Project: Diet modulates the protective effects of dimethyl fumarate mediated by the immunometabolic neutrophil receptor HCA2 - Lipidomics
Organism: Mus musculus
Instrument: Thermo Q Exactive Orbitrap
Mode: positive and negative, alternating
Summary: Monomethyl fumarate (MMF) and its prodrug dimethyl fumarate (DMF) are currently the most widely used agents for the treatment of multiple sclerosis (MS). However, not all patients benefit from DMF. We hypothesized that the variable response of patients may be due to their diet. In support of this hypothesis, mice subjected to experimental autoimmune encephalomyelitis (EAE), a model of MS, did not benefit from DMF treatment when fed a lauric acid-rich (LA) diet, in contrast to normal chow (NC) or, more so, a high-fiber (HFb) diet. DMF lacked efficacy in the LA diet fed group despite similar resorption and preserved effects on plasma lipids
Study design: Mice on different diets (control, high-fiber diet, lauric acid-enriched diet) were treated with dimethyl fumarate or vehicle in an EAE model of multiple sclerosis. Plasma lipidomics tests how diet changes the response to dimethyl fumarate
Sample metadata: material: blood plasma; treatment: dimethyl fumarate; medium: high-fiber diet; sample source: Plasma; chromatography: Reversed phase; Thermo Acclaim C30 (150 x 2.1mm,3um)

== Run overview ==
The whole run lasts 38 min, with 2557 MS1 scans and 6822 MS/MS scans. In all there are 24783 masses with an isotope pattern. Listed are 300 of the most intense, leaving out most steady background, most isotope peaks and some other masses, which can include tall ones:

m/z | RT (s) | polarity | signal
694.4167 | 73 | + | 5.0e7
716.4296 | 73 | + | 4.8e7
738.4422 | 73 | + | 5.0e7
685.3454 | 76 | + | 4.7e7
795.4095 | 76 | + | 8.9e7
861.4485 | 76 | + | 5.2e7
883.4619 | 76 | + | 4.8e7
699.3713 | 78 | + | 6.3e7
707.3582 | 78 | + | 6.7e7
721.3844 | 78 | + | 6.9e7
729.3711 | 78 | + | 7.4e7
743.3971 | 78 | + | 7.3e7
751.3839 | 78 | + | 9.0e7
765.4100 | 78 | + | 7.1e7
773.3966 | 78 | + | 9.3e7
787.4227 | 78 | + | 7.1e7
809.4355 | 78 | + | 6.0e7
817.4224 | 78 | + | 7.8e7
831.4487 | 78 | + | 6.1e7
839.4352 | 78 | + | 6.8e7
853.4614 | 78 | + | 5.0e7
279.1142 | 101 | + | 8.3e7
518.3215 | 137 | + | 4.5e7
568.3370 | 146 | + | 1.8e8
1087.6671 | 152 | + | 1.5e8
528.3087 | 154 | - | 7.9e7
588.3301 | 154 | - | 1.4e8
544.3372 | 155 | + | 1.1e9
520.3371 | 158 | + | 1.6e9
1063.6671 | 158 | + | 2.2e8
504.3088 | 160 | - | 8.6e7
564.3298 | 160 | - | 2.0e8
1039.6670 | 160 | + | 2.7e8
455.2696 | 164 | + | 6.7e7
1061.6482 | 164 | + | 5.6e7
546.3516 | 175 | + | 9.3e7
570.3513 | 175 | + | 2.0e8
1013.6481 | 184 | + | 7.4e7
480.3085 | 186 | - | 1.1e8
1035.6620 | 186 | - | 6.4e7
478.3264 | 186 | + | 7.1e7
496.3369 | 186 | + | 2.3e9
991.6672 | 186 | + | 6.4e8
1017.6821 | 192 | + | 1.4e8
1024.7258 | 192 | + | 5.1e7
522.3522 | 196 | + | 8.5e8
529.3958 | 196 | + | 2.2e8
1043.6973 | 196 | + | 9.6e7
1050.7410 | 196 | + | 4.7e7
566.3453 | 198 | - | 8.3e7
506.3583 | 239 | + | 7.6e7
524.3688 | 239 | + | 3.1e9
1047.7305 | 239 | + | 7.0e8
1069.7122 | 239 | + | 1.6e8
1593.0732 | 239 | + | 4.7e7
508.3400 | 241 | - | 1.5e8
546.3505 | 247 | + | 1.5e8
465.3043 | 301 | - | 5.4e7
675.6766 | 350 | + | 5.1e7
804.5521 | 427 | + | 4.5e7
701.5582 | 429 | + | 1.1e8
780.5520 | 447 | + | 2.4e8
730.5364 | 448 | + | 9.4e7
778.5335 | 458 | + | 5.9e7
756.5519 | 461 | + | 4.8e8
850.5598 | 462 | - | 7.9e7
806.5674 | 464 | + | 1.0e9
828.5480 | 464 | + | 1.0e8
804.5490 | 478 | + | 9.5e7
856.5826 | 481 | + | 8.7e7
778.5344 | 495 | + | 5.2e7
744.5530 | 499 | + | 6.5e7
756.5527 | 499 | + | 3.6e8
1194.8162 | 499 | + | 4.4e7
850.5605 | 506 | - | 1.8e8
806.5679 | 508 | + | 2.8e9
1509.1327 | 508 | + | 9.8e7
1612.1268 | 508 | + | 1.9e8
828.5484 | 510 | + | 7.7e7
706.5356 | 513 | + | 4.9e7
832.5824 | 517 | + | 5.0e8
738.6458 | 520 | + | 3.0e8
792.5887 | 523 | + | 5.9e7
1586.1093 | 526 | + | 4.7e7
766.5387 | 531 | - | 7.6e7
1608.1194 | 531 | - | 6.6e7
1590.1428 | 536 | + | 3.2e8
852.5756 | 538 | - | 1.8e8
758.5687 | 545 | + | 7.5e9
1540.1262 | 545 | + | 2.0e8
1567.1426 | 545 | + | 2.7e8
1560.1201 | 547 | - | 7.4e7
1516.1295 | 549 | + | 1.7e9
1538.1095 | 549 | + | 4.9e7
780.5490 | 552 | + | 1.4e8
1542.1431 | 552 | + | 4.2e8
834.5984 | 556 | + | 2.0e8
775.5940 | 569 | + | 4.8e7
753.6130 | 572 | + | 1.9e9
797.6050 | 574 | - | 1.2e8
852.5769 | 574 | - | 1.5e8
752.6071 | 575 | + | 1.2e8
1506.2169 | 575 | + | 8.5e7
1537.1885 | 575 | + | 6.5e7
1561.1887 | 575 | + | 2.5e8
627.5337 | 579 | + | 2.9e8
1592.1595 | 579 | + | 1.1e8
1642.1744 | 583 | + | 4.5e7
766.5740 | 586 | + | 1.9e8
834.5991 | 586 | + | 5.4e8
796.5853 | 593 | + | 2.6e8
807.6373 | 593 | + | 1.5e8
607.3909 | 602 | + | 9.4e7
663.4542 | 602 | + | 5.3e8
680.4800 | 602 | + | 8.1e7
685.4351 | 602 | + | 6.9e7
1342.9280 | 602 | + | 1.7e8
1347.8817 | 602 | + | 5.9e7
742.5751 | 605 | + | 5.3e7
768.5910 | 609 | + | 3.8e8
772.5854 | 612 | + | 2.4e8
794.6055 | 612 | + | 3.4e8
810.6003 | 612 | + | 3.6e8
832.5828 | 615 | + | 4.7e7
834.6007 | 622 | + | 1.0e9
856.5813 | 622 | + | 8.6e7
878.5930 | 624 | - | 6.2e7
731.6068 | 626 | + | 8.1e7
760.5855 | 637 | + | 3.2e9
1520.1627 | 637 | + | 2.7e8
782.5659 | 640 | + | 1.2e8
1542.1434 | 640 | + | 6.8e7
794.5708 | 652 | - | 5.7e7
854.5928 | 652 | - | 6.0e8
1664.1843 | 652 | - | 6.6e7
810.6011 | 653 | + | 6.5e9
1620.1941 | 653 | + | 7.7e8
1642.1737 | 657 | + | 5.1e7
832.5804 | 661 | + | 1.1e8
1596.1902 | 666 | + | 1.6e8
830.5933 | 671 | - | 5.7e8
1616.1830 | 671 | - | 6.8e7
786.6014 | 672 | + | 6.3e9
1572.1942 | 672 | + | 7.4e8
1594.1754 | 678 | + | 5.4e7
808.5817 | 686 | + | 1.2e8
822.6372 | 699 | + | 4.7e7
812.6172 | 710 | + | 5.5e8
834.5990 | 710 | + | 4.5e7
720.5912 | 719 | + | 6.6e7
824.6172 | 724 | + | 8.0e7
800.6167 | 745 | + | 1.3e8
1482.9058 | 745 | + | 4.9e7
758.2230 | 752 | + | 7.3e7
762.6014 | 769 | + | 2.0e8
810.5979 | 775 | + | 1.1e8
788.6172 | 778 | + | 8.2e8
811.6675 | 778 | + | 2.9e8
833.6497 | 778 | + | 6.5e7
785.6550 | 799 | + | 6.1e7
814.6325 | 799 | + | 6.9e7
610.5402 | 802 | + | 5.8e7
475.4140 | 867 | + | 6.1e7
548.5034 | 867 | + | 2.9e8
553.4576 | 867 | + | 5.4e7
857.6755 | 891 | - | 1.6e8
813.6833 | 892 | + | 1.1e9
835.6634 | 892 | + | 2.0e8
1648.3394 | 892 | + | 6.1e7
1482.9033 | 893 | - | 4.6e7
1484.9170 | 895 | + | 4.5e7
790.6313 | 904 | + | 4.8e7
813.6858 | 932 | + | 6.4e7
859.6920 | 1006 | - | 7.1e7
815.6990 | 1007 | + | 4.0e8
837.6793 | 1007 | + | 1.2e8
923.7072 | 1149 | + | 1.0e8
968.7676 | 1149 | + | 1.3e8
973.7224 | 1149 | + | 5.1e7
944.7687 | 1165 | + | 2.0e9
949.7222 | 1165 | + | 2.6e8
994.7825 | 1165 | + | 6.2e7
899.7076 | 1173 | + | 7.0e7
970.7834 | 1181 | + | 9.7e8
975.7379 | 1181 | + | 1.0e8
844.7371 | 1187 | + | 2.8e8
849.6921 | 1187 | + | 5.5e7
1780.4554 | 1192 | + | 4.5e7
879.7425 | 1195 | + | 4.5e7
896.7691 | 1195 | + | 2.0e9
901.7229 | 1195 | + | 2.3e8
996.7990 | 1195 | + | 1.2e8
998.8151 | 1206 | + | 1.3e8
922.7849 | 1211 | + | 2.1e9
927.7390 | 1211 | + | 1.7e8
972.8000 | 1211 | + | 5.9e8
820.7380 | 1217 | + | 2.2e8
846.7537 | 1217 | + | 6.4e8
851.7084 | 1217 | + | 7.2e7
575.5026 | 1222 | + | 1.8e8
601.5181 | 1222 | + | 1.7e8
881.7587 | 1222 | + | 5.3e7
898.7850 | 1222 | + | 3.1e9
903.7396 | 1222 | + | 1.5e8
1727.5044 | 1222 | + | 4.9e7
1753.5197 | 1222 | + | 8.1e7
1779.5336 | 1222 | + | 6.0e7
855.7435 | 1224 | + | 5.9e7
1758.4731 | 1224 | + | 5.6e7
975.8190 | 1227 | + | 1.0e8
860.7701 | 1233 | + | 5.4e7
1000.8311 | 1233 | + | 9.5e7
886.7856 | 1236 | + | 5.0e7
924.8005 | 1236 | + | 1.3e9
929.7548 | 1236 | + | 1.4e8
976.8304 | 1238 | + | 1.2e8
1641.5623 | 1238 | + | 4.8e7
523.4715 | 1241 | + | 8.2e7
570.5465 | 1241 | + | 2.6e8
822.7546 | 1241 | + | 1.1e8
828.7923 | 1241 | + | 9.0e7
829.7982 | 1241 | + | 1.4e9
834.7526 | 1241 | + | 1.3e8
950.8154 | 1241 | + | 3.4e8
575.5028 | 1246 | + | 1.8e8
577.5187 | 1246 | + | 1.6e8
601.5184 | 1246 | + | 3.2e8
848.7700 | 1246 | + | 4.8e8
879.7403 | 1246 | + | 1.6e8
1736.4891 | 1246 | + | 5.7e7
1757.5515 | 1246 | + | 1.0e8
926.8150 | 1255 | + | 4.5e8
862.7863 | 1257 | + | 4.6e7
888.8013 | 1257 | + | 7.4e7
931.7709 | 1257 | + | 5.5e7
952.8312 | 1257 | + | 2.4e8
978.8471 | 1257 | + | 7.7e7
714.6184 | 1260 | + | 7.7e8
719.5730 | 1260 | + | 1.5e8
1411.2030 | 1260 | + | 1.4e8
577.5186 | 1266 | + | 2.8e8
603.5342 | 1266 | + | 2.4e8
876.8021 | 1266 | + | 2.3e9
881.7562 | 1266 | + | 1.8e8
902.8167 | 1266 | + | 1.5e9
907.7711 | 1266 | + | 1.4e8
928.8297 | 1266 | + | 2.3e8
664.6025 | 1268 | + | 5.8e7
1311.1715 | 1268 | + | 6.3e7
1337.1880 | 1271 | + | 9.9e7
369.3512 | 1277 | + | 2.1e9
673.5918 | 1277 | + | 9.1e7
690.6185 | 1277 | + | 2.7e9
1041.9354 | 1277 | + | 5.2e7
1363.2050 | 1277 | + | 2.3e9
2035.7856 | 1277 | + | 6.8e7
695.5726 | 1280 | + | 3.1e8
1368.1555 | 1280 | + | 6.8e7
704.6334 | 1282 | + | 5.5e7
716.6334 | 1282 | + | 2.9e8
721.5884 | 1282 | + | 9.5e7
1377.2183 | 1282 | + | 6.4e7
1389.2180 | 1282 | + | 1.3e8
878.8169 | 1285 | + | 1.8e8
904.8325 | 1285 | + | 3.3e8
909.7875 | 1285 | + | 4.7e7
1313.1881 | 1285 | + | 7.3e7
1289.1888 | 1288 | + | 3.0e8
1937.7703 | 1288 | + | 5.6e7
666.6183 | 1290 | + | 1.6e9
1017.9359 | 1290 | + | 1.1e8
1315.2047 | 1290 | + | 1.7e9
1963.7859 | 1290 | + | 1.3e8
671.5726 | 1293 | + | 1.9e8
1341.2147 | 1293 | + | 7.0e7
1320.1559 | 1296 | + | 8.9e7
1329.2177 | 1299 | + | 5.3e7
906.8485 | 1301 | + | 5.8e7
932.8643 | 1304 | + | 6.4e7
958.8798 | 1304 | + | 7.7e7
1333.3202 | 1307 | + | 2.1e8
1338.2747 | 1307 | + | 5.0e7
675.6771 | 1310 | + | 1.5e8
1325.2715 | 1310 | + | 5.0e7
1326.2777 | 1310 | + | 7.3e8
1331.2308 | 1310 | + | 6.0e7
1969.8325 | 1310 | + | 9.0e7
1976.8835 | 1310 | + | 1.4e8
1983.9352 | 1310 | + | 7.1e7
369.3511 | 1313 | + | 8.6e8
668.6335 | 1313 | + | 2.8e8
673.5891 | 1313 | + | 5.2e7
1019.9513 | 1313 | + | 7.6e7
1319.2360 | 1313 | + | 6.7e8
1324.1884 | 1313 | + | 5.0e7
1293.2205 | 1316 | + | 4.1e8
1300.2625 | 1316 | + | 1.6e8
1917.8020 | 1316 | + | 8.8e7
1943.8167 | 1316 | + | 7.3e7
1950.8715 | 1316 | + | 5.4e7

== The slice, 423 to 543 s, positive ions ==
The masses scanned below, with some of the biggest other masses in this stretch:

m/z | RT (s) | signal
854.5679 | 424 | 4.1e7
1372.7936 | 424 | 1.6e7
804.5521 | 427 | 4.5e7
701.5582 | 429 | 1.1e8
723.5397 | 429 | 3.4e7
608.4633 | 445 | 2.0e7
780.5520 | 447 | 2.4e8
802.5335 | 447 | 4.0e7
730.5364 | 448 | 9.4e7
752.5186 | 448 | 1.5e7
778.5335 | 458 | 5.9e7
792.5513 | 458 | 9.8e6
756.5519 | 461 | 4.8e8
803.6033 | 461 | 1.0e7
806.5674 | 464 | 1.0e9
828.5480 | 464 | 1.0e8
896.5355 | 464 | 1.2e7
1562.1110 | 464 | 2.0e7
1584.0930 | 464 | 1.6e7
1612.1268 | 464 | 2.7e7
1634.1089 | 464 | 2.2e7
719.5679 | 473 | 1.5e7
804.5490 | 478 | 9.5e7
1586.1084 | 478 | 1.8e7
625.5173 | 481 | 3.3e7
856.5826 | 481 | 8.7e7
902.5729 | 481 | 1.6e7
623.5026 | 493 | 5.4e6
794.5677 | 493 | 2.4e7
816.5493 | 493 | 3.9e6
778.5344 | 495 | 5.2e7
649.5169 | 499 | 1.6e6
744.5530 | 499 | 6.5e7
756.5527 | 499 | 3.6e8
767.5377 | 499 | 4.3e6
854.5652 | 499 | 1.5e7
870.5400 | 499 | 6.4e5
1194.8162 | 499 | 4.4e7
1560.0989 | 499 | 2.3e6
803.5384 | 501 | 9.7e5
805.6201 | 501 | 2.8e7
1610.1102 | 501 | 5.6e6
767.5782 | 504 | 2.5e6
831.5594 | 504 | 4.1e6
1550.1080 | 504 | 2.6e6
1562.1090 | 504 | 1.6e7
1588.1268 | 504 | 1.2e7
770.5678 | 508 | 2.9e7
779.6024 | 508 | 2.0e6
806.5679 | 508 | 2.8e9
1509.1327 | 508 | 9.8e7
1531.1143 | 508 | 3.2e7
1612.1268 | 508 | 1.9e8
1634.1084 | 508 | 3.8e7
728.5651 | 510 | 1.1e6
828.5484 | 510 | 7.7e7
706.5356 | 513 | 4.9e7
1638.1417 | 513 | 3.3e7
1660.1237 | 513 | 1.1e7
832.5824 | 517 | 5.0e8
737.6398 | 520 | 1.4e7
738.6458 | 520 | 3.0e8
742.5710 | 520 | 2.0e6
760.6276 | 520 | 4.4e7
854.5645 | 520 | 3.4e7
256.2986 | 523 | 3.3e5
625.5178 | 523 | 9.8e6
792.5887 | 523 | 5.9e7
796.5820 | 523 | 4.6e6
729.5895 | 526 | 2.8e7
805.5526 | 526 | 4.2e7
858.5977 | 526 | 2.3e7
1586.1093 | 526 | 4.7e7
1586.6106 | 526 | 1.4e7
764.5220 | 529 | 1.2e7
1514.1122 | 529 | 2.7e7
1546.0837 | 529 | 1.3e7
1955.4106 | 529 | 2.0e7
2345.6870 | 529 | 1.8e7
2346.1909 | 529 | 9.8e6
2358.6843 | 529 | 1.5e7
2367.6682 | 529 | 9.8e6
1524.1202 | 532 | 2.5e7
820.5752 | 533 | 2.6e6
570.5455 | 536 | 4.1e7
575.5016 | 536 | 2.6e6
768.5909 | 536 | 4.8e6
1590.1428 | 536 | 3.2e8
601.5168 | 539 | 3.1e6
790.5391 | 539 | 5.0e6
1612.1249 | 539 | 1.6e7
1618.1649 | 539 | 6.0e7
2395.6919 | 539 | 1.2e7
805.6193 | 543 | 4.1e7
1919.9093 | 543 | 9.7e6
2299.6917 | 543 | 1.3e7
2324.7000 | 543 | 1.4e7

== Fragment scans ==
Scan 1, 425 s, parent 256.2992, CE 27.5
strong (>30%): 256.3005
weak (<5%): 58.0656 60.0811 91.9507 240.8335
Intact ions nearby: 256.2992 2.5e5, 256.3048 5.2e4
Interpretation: Composition C17H38N+; not identified further.

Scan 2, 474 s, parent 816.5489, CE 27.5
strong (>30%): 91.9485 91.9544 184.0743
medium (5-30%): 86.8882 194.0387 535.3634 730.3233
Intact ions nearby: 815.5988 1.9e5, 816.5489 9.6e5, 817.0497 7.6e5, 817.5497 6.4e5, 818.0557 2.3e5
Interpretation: Best ion formula, uncertain: C47H79NO8P+. A better scan would help confirm this. Much of the strong signal is not assigned to this ion.

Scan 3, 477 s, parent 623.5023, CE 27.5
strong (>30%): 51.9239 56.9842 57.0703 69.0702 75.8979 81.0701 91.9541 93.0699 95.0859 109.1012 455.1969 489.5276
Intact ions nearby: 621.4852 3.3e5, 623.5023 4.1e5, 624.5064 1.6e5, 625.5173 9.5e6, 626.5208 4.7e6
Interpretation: Composition C41H67O4+; not identified further. Confidence 0.97. Class: Glycerolipids. A better scan would help confirm this.
Peaks: 57.0703: C4H9+; 69.0702: C5H9+; 81.0701: C6H9+; 93.0699: C7H9+; 95.0859: C7H11+; 109.1012: C8H13+

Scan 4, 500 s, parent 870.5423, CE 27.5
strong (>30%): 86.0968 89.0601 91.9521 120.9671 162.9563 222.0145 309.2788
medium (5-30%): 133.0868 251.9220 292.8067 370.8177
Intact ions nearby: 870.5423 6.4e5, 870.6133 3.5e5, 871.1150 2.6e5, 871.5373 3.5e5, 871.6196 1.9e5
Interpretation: Best ion formula, uncertain: C48H82KNO8P+. Another ion of the same compound would help confirm this. Confidence 0.83.
Peaks: 86.0968: C5H12N+; 162.9563: C2H5KO4P+; 309.2788: C20H37O2+

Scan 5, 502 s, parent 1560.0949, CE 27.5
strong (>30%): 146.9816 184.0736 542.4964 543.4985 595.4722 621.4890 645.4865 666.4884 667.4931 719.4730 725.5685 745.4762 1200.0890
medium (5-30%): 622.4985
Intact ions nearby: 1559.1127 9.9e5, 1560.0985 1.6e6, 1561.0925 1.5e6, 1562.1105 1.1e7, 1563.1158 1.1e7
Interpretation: Best ion formula, uncertain: C88H157N2O16P2+. Another ion of the same compound would help confirm this. Much of the strong signal is not assigned to this ion.

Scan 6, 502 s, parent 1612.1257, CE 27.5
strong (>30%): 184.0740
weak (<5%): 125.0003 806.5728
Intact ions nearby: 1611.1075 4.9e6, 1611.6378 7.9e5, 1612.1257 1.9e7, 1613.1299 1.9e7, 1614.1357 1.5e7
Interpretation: Probably PC 38:6, C46H80NO8P, as [2M+H]+. Another ion of the same compound would help confirm this. Confidence 0.77.
Peaks: 184.0740: C5H15NO4P+

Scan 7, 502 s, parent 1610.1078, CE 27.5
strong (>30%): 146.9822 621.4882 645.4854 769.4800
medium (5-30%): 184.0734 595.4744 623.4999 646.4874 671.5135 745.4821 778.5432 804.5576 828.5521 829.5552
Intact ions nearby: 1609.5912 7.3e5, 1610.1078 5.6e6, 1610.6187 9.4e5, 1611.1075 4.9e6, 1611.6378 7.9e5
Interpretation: Best ion formula, uncertain: C90H160N2NaO16P2+. Another ion of the same compound would help confirm this. Much of the strong signal is not assigned to this ion.

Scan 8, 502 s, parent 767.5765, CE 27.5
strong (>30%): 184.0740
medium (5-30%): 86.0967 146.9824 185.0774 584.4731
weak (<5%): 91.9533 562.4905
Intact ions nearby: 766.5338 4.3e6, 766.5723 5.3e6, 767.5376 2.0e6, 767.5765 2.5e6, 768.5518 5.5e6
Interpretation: Composition C44H81NO7P+; not identified further. The selected precursor is its M+1 isotope peak. Confidence 0.98.

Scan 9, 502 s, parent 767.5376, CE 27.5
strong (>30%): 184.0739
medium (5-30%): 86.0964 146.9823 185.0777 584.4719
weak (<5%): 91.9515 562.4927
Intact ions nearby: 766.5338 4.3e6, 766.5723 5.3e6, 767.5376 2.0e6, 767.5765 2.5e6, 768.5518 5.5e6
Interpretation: Composition C41H78NNaO8P+; not identified further. Confidence 0.93. Class: Glycerophospholipids. The selected precursor is its M+1 isotope peak. The spectrum may be mixed.

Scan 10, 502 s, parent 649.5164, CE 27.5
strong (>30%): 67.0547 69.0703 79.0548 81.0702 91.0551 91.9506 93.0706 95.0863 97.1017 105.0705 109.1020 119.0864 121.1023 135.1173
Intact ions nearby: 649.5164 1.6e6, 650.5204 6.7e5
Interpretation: Ion C43H69O4+, likely [M+H-H2O]+ of C43H70O5; structure open. Confidence 0.84. Class: Glycerolipids.
Peaks: 67.0547: C5H7+; 69.0703: C5H9+; 79.0548: C6H7+; 81.0702: C6H9+; 91.0551: C7H7+; 93.0706: C7H9+; 95.0863: C7H11+; 97.1017: C7H13+; 105.0705: C8H9+; 109.1020: C8H13+; 119.0864: C9H11+; 121.1023: C9H13+; 135.1173: C10H15+

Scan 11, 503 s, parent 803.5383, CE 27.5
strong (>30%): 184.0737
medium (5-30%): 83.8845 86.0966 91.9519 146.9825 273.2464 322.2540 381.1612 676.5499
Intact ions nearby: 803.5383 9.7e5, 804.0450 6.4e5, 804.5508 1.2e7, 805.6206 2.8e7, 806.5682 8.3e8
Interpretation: Best ion formula, uncertain: C44H78NNaO8P+. Confidence 0.78. Class: Glycerophospholipids. The selected precursor is its M+1 isotope peak.

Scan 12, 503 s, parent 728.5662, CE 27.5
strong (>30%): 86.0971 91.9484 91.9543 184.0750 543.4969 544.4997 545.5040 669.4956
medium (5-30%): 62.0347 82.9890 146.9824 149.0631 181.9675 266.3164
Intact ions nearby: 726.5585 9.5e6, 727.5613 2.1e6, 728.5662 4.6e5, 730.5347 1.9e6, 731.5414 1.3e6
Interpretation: Neutral losses: C3H9N to 669.4956. Fragments with one fitting formula: 86.0971 C5H12N+.

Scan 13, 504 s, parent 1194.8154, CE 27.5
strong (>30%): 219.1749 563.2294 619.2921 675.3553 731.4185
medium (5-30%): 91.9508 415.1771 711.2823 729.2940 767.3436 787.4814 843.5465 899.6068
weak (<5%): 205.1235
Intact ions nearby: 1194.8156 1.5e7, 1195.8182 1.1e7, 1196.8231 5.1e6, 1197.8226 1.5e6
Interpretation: Best ion formula, uncertain: C73H112NO12+. Confidence 0.35.
Peaks: 205.1235: C13H17O2+; 219.1749: C15H23O+; 415.1771: C23H27O7+; 675.3553: C40H51O9+; 729.2940: C41H45O12+; 731.4185: C44H59O9+; 787.4814: C48H67O9+; 843.5465: C52H75O9+; 899.6068: C56H83O9+

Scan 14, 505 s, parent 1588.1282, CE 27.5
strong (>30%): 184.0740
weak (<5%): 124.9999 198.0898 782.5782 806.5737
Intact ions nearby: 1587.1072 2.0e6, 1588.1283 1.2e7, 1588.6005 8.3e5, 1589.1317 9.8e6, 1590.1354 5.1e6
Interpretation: Best ion formula, uncertain: C90H161N2O16P2+.
Peaks: 184.0740: C5H15NO4P+

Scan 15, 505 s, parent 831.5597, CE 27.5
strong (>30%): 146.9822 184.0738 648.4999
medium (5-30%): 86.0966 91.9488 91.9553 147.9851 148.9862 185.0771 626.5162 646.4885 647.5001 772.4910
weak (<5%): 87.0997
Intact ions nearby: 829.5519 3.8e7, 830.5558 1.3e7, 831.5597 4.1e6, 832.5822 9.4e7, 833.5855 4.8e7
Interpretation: Best ion formula, uncertain: C45H81N2NaO8P+. Another ion of the same compound would help confirm this. Confidence 0.52.
Peaks: 86.0966: C5H12N+; 146.9822: C2H5NaO4P+; 772.4910: C42H72NNaO8P+

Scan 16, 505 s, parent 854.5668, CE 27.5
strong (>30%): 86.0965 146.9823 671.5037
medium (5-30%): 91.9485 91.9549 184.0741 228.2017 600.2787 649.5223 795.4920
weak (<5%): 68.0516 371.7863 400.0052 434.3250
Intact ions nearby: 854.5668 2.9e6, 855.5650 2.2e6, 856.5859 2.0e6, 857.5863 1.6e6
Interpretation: Ion C48H82NNaO8P+, likely [M+Na]+ of C48H82NO8P; structure open. Confidence 0.74.
Peaks: 86.0965: C5H12N+; 146.9823: C2H5NaO4P+; 795.4920: C45H73NaO8P+

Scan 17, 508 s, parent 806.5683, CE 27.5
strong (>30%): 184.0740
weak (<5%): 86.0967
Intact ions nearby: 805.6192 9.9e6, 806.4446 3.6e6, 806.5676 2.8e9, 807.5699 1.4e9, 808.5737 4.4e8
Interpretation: Appears at about the same time as scan 6, and together they fit one molecule, C46H80NO8P, as [2M+H]+ there and [M+H]+ here. Lipid PC 38:6 (C46H80NO8P, [M+H]+); chains and positions are not fixed. Confidence 0.97.
Peaks: 86.0967: C5H12N+; 184.0740: C5H15NO4P+

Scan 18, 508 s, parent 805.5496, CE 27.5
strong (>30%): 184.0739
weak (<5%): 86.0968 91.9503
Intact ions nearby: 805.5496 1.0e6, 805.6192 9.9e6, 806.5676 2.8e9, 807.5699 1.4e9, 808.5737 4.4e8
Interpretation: Probably PC 38:7, C46H78NO8P, as [M+H]+. The selected precursor is its M+1 isotope peak. Confidence 0.76. The spectrum may be mixed.

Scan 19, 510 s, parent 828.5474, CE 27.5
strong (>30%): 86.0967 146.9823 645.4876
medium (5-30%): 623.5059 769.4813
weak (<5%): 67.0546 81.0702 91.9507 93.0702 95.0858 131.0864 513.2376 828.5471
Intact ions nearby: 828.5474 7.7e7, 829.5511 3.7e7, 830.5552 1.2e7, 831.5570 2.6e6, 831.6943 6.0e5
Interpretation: Ion C46H80NNaO8P+, likely [M+Na]+ of C46H80NO8P; structure open. Confidence 0.87.
Peaks: 81.0702: C6H9+; 86.0967: C5H12N+; 95.0858: C7H11+; 146.9823: C2H5NaO4P+; 513.2376: C27H39NaO6P+; 769.4813: C43H71NaO8P+; 828.5471: C46H80NNaO8P+ (precursor)

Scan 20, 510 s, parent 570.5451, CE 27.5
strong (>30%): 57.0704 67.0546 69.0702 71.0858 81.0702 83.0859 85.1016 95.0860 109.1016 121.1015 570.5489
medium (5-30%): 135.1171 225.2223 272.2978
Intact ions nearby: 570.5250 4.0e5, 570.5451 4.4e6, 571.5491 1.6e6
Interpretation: Formula candidates: C35H72NO4+, score 0.82. Assuming C35H72NO4+: peaks explained: 272.2978 C17H38NO+, 225.2223 C15H29O+, 135.1171 C10H15+, 121.1015 C9H13+, 109.1016 C8H13+, 95.0860 C7H11+, 85.1016 C6H13+, 83.0859 C6H11+, 81.0702 C6H9+, 71.0858 C5H11+, 69.0702 C5H9+, 67.0546 C5H7+, 57.0704 C4H9+.

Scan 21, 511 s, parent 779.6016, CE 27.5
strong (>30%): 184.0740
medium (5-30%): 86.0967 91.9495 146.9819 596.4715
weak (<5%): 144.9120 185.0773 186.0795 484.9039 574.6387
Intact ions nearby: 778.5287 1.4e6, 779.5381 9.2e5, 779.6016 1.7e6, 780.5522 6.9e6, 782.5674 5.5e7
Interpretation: Tentatively the lipid SM 40:5;O2 (C45H83N2O6P, [M+H]+). Confidence 0.64.
Peaks: 86.0967: C5H12N+; 184.0740: C5H15NO4P+

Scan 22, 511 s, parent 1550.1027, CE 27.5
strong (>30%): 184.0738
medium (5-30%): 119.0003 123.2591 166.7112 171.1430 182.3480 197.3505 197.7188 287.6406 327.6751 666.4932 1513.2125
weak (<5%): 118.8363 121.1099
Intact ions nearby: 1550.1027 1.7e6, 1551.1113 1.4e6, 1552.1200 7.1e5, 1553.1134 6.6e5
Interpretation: Tentatively the lipid PC O-36:6 (C44H78NO7P, [2M+Na]+). Another ion of the same compound would help confirm this. Confidence 0.58.

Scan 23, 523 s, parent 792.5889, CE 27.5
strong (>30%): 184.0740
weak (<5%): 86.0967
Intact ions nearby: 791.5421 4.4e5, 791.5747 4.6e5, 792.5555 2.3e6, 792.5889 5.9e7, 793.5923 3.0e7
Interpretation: ether phosphatidylcholine; PC O-38:6; C46H82NO7P; [M+H]+. Sum composition; the individual chains are not resolved.
Peaks: 86.0967: C5H12N+; 184.0740: C5H15NO4P+

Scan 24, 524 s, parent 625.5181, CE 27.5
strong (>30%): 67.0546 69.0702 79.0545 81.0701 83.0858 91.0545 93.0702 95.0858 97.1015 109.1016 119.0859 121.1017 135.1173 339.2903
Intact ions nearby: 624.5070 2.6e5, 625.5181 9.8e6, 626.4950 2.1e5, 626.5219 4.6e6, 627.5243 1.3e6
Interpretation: Ion C41H69O4+, likely [M+H-H2O]+ of C41H70O5; structure open. Confidence 0.91.
Peaks: 67.0546: C5H7+; 69.0702: C5H9+; 79.0545: C6H7+; 81.0701: C6H9+; 83.0858: C6H11+; 91.0545: C7H7+; 93.0702: C7H9+; 95.0858: C7H11+; 97.1015: C7H13+; 109.1016: C8H13+; 119.0859: C9H11+; 121.1017: C9H13+; 135.1173: C10H15+; 339.2903: C21H39O3+

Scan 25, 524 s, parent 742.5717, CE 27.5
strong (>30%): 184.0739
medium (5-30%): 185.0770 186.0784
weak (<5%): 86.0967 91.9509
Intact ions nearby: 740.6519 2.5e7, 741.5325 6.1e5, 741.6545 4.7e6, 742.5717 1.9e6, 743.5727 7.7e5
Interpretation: Level 3: PC O-34:3 | C42H80NO7P | [M+H]+.
Peaks: 184.0739: C5H15NO4P+

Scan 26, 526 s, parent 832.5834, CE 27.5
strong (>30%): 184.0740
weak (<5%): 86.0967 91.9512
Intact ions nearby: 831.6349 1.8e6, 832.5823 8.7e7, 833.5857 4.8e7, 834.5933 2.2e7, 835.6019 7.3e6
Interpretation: [M+H]+ of PC 40:7, C48H82NO8P (rule-based lipid annotation).
Peaks: 86.0967: C5H12N+; 184.0740: C5H15NO4P+

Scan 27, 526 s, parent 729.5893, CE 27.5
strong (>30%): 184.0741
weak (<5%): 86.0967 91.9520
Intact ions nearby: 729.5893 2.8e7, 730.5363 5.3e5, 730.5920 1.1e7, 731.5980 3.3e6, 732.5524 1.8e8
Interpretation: Lipid SM 36:2;O2 (C41H81N2O6P, [M+H]+); chains and positions are not fixed. Confidence 1.00.
Peaks: 86.0967: C5H12N+; 184.0741: C5H15NO4P+

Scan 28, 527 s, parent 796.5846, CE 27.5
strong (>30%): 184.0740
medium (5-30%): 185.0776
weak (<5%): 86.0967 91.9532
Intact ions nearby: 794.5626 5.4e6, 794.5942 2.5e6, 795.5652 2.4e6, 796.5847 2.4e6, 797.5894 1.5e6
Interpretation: Composition C45H83NO8P+; not identified further. Confidence 1.00. Class: Glycerophospholipids.
Peaks: 184.0740: C5H15NO4P+

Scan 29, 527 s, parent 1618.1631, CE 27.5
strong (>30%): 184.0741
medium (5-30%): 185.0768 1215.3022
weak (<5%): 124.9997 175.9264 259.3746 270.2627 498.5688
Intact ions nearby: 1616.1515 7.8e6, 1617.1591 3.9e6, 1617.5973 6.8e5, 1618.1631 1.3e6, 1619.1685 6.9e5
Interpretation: Best ion formula, uncertain: C90H168N2NaO16P2+.

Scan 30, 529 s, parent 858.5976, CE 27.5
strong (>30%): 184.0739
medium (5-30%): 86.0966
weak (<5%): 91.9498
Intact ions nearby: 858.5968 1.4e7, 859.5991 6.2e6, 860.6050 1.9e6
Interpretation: Ion C50H85NO8P+, likely [M+H]+ of C50H84NO8P; structure open. Confidence 0.98. Class: Glycerophospholipids.
Peaks: 86.0966: C5H12N+; 184.0739: C5H15NO4P+

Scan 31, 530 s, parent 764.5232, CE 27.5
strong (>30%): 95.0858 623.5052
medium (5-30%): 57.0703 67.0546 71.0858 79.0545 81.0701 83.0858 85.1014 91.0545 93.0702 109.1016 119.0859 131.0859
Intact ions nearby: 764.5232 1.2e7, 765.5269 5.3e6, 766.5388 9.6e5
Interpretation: phosphatidylethanolamine; PE 38:6; C43H74NO8P; [M+H]+.
Peaks: 57.0703: C4H9+; 67.0546: C5H7+; 71.0858: C5H11+; 79.0545: C6H7+; 81.0701: C6H9+; 83.0858: C6H11+; 85.1014: C6H13+; 91.0545: C7H7+; 93.0702: C7H9+; 95.0858: C7H11+; 109.1016: C8H13+; 119.0859: C9H11+; 131.0859: C10H11+; 623.5052: C41H67O4+

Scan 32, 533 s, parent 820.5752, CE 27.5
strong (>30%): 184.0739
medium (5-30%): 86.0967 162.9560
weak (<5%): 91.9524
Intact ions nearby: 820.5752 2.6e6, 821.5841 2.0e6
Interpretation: Best ion formula, uncertain: C47H81NO8P+. The selected precursor is its M+2 isotope peak. Confidence 0.71.

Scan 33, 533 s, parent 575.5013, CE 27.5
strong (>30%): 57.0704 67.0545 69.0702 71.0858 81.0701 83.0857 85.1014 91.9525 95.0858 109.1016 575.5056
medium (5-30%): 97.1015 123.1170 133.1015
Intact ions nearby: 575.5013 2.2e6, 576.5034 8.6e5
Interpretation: Ion C37H67O4+, likely [M+H-H2O]+ of C37H68O5; structure open. Confidence 0.94. Class: Glycerolipids.
Peaks: 57.0704: C4H9+; 67.0545: C5H7+; 69.0702: C5H9+; 71.0858: C5H11+; 81.0701: C6H9+; 83.0857: C6H11+; 85.1014: C6H13+; 95.0858: C7H11+; 97.1015: C7H13+; 109.1016: C8H13+; 123.1170: C9H15+; 133.1015: C10H13+; 575.5056: C37H67O4+ (precursor)

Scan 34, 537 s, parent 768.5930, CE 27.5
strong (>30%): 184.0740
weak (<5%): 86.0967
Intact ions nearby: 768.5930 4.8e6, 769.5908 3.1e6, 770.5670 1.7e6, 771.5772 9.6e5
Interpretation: Ion C44H83NO7P+, likely [M+H]+ of C44H82NO7P; structure open. Confidence 0.82. Class: Glycerophospholipids.
Peaks: 184.0740: C5H15NO4P+

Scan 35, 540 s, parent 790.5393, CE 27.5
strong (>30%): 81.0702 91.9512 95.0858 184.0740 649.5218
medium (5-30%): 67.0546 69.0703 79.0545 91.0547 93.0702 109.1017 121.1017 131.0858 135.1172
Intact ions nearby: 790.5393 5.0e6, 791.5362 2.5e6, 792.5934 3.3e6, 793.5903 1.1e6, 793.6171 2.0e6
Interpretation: Composition C45H77NO8P+; not identified further. Confidence 1.00. Class: Glycerophospholipids.
Peaks: 67.0546: C5H7+; 69.0703: C5H9+; 79.0545: C6H7+; 81.0702: C6H9+; 91.0547: C7H7+; 93.0702: C7H9+; 95.0858: C7H11+; 109.1017: C8H13+; 121.1017: C9H13+; 131.0858: C10H11+; 135.1172: C10H15+; 184.0740: C5H15NO4P+; 649.5218: C43H69O4+

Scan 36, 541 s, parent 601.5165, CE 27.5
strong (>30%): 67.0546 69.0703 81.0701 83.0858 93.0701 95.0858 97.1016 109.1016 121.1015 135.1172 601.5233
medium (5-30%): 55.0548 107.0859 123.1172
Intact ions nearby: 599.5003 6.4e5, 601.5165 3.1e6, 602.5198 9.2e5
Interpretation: Ion C39H69O4+, likely [M+H-H2O]+ of C39H70O5; structure open. Confidence 0.90. Class: Glycerolipids.
Peaks: 55.0548: C4H7+; 67.0546: C5H7+; 69.0703: C5H9+; 81.0701: C6H9+; 83.0858: C6H11+; 93.0701: C7H9+; 95.0858: C7H11+; 97.1016: C7H13+; 107.0859: C8H11+; 109.1016: C8H13+; 121.1015: C9H13+; 123.1172: C9H15+; 135.1172: C10H15+; 601.5233: C39H69O4+ (precursor)

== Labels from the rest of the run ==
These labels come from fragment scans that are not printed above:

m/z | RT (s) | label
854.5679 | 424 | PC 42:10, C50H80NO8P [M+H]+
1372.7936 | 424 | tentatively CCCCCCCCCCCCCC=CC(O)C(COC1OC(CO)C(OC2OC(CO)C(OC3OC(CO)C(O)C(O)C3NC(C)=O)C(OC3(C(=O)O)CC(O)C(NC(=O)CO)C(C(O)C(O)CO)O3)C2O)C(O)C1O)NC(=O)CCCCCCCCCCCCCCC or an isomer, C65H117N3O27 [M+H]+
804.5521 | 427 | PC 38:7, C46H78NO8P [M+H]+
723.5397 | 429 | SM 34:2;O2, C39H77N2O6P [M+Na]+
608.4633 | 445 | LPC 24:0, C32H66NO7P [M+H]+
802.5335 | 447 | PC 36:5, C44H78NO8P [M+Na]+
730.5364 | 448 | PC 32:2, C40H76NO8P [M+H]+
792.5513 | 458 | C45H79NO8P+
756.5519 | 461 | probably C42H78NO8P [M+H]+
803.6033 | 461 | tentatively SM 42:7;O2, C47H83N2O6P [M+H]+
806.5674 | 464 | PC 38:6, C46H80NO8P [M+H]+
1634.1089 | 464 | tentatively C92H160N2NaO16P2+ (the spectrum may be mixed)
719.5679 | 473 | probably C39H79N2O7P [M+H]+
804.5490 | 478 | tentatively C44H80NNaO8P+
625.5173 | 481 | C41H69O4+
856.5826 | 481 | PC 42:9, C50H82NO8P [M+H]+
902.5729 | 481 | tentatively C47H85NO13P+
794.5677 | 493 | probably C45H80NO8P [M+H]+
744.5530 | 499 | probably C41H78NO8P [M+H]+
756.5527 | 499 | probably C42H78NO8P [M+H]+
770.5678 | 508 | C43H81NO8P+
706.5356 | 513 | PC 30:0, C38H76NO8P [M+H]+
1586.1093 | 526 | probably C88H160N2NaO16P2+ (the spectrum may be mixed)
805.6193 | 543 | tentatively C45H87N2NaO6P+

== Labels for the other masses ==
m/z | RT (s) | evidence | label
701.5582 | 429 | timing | probably [M+H]+ of the molecule that gives 723.5397 (SM 34:2;O2)
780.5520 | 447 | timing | probably [M+H]+ of the molecule that gives 802.5335 (PC 36:5)
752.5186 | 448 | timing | probably [M+Na]+ of the molecule that gives 730.5364 (PC 32:2)
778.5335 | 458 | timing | probably [M+Na]+ of the molecule that gives 756.5519 (C42H78NO8P)
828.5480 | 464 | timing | probably [M+Na]+ of the molecule that gives 806.5674 (PC 38:6)
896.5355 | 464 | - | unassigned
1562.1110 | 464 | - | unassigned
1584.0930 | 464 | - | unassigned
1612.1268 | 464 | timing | probably [2M+H]+ of the molecule that gives 806.5674 (PC 38:6)
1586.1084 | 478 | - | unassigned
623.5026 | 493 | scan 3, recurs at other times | probably C41H67O4+ (perhaps background, or a peak's tail)
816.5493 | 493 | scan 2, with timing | tentatively C47H79NO8P+ (the spectrum may be mixed), though it may just be [M+Na]+ of the molecule that gives 794.5677 (C45H80NO8P)
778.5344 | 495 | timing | probably [M+Na]+ of the molecule that gives 756.5527 (C42H78NO8P)
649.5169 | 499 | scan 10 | probably C43H70O5 [M+H-H2O]+
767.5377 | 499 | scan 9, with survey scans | probably an isotope peak of 766.5342
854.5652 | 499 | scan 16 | probably C48H82NO8P [M+Na]+
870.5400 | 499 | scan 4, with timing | probably [M+K]+ of the molecule that gives 854.5652 (C48H82NO8P)
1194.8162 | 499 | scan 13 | tentatively C73H112NO12+
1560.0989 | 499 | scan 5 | tentatively C88H157N2O16P2+ (the spectrum may be mixed)
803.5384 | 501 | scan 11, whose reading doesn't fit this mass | unassigned
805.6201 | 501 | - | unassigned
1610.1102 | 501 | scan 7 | tentatively C90H160N2NaO16P2+ (the spectrum may be mixed)
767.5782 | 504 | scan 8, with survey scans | probably an isotope peak of 766.5726
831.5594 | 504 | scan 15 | tentatively C45H81N2NaO8P+
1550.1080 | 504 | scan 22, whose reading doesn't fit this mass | unassigned
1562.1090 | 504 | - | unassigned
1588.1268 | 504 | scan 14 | tentatively C90H161N2O16P2+
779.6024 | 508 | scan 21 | tentatively SM 40:5;O2, C45H83N2O6P [M+H]+
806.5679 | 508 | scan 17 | PC 38:6, C46H80NO8P [M+H]+
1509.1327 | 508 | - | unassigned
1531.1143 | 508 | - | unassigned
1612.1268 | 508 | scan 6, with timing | probably [2M+H]+ of the molecule that gives 806.5679 (PC 38:6)
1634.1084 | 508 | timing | probably [2M+Na]+ of the molecule that gives 806.5679 (PC 38:6)
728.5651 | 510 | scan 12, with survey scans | probably an isotope peak of 725.5547
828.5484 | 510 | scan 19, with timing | probably [M+Na]+ of the molecule that gives 806.5679 (PC 38:6)
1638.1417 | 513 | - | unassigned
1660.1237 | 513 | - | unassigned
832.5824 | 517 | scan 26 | PC 40:7, C48H82NO8P [M+H]+
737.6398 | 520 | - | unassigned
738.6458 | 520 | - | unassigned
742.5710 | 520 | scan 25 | PC O-34:3, C42H80NO7P [M+H]+
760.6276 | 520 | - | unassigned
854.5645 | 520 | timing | probably [M+Na]+ of the molecule that gives 832.5824 (PC 40:7)
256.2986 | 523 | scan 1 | probably C17H38N+
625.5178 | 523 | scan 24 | probably C41H70O5 [M+H-H2O]+
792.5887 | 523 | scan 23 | PC O-38:6, C46H82NO7P [M+H]+
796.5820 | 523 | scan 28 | C45H83NO8P+
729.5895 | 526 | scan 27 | SM 36:2;O2, C41H81N2O6P [M+H]+
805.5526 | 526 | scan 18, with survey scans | probably an isotope peak of 804.5485
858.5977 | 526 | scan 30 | probably C50H84NO8P [M+H]+
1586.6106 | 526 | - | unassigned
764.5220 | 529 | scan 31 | PE 38:6, C43H74NO8P [M+H]+
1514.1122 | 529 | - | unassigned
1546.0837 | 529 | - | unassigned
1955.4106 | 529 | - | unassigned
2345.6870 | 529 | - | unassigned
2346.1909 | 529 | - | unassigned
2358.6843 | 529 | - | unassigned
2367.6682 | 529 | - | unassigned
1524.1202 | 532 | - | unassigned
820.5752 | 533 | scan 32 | perhaps an isotope peak of C47H81NO8P+
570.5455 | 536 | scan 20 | unassigned
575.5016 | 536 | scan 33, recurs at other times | probably C37H68O5 [M+H-H2O]+ (perhaps background, or a peak's tail)
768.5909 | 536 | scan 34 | probably C44H82NO7P [M+H]+
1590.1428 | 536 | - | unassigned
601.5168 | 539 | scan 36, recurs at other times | probably C39H70O5 [M+H-H2O]+ (perhaps background, or a peak's tail)
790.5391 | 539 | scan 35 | C45H77NO8P+
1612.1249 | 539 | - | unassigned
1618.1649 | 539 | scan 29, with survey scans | probably an isotope peak of 1616.1581, and not the ion that its scan alone suggests
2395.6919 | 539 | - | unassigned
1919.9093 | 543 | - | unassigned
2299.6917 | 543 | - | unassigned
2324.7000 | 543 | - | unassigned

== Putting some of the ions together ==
- At 429 s, 2 masses probably come from one molecule, SM 34:2;O2 (C39H77N2O6P): 723.5397 [M+Na]+ and 701.5582 [M+H]+.
- At 447 s, 2 masses probably come from one molecule, PC 36:5 (C44H78NO8P): 802.5335 [M+Na]+ and 780.5520 [M+H]+.
- At 448 s, 2 masses probably come from one molecule, PC 32:2 (C40H76NO8P): 730.5364 [M+H]+ and 752.5186 [M+Na]+.
- At 461 s, 2 masses probably come from one molecule, C42H78NO8P: 756.5519 [M+H]+ and 778.5335 [M+Na]+.
- At 464 s, 3 masses probably come from one molecule, PC 38:6 (C46H80NO8P): 806.5674 [M+H]+, 828.5480 [M+Na]+ and 1612.1268 [2M+H]+.
- At 499 s, 2 masses probably come from one molecule, C48H82NO8P: 854.5652 [M+Na]+ and 870.5400 [M+K]+.
- At 499 s, 2 masses probably come from one molecule, C42H78NO8P: 756.5527 [M+H]+ and 778.5344 [M+Na]+.
- At 508 s, 4 masses probably come from one molecule, PC 38:6 (C46H80NO8P): 806.5679 [M+H]+, 828.5484 [M+Na]+, 1612.1268 [2M+H]+ and 1634.1084 [2M+Na]+.
- At 517 s, 2 masses probably come from one molecule, PC 40:7 (C48H82NO8P): 832.5824 [M+H]+ and 854.5645 [M+Na]+.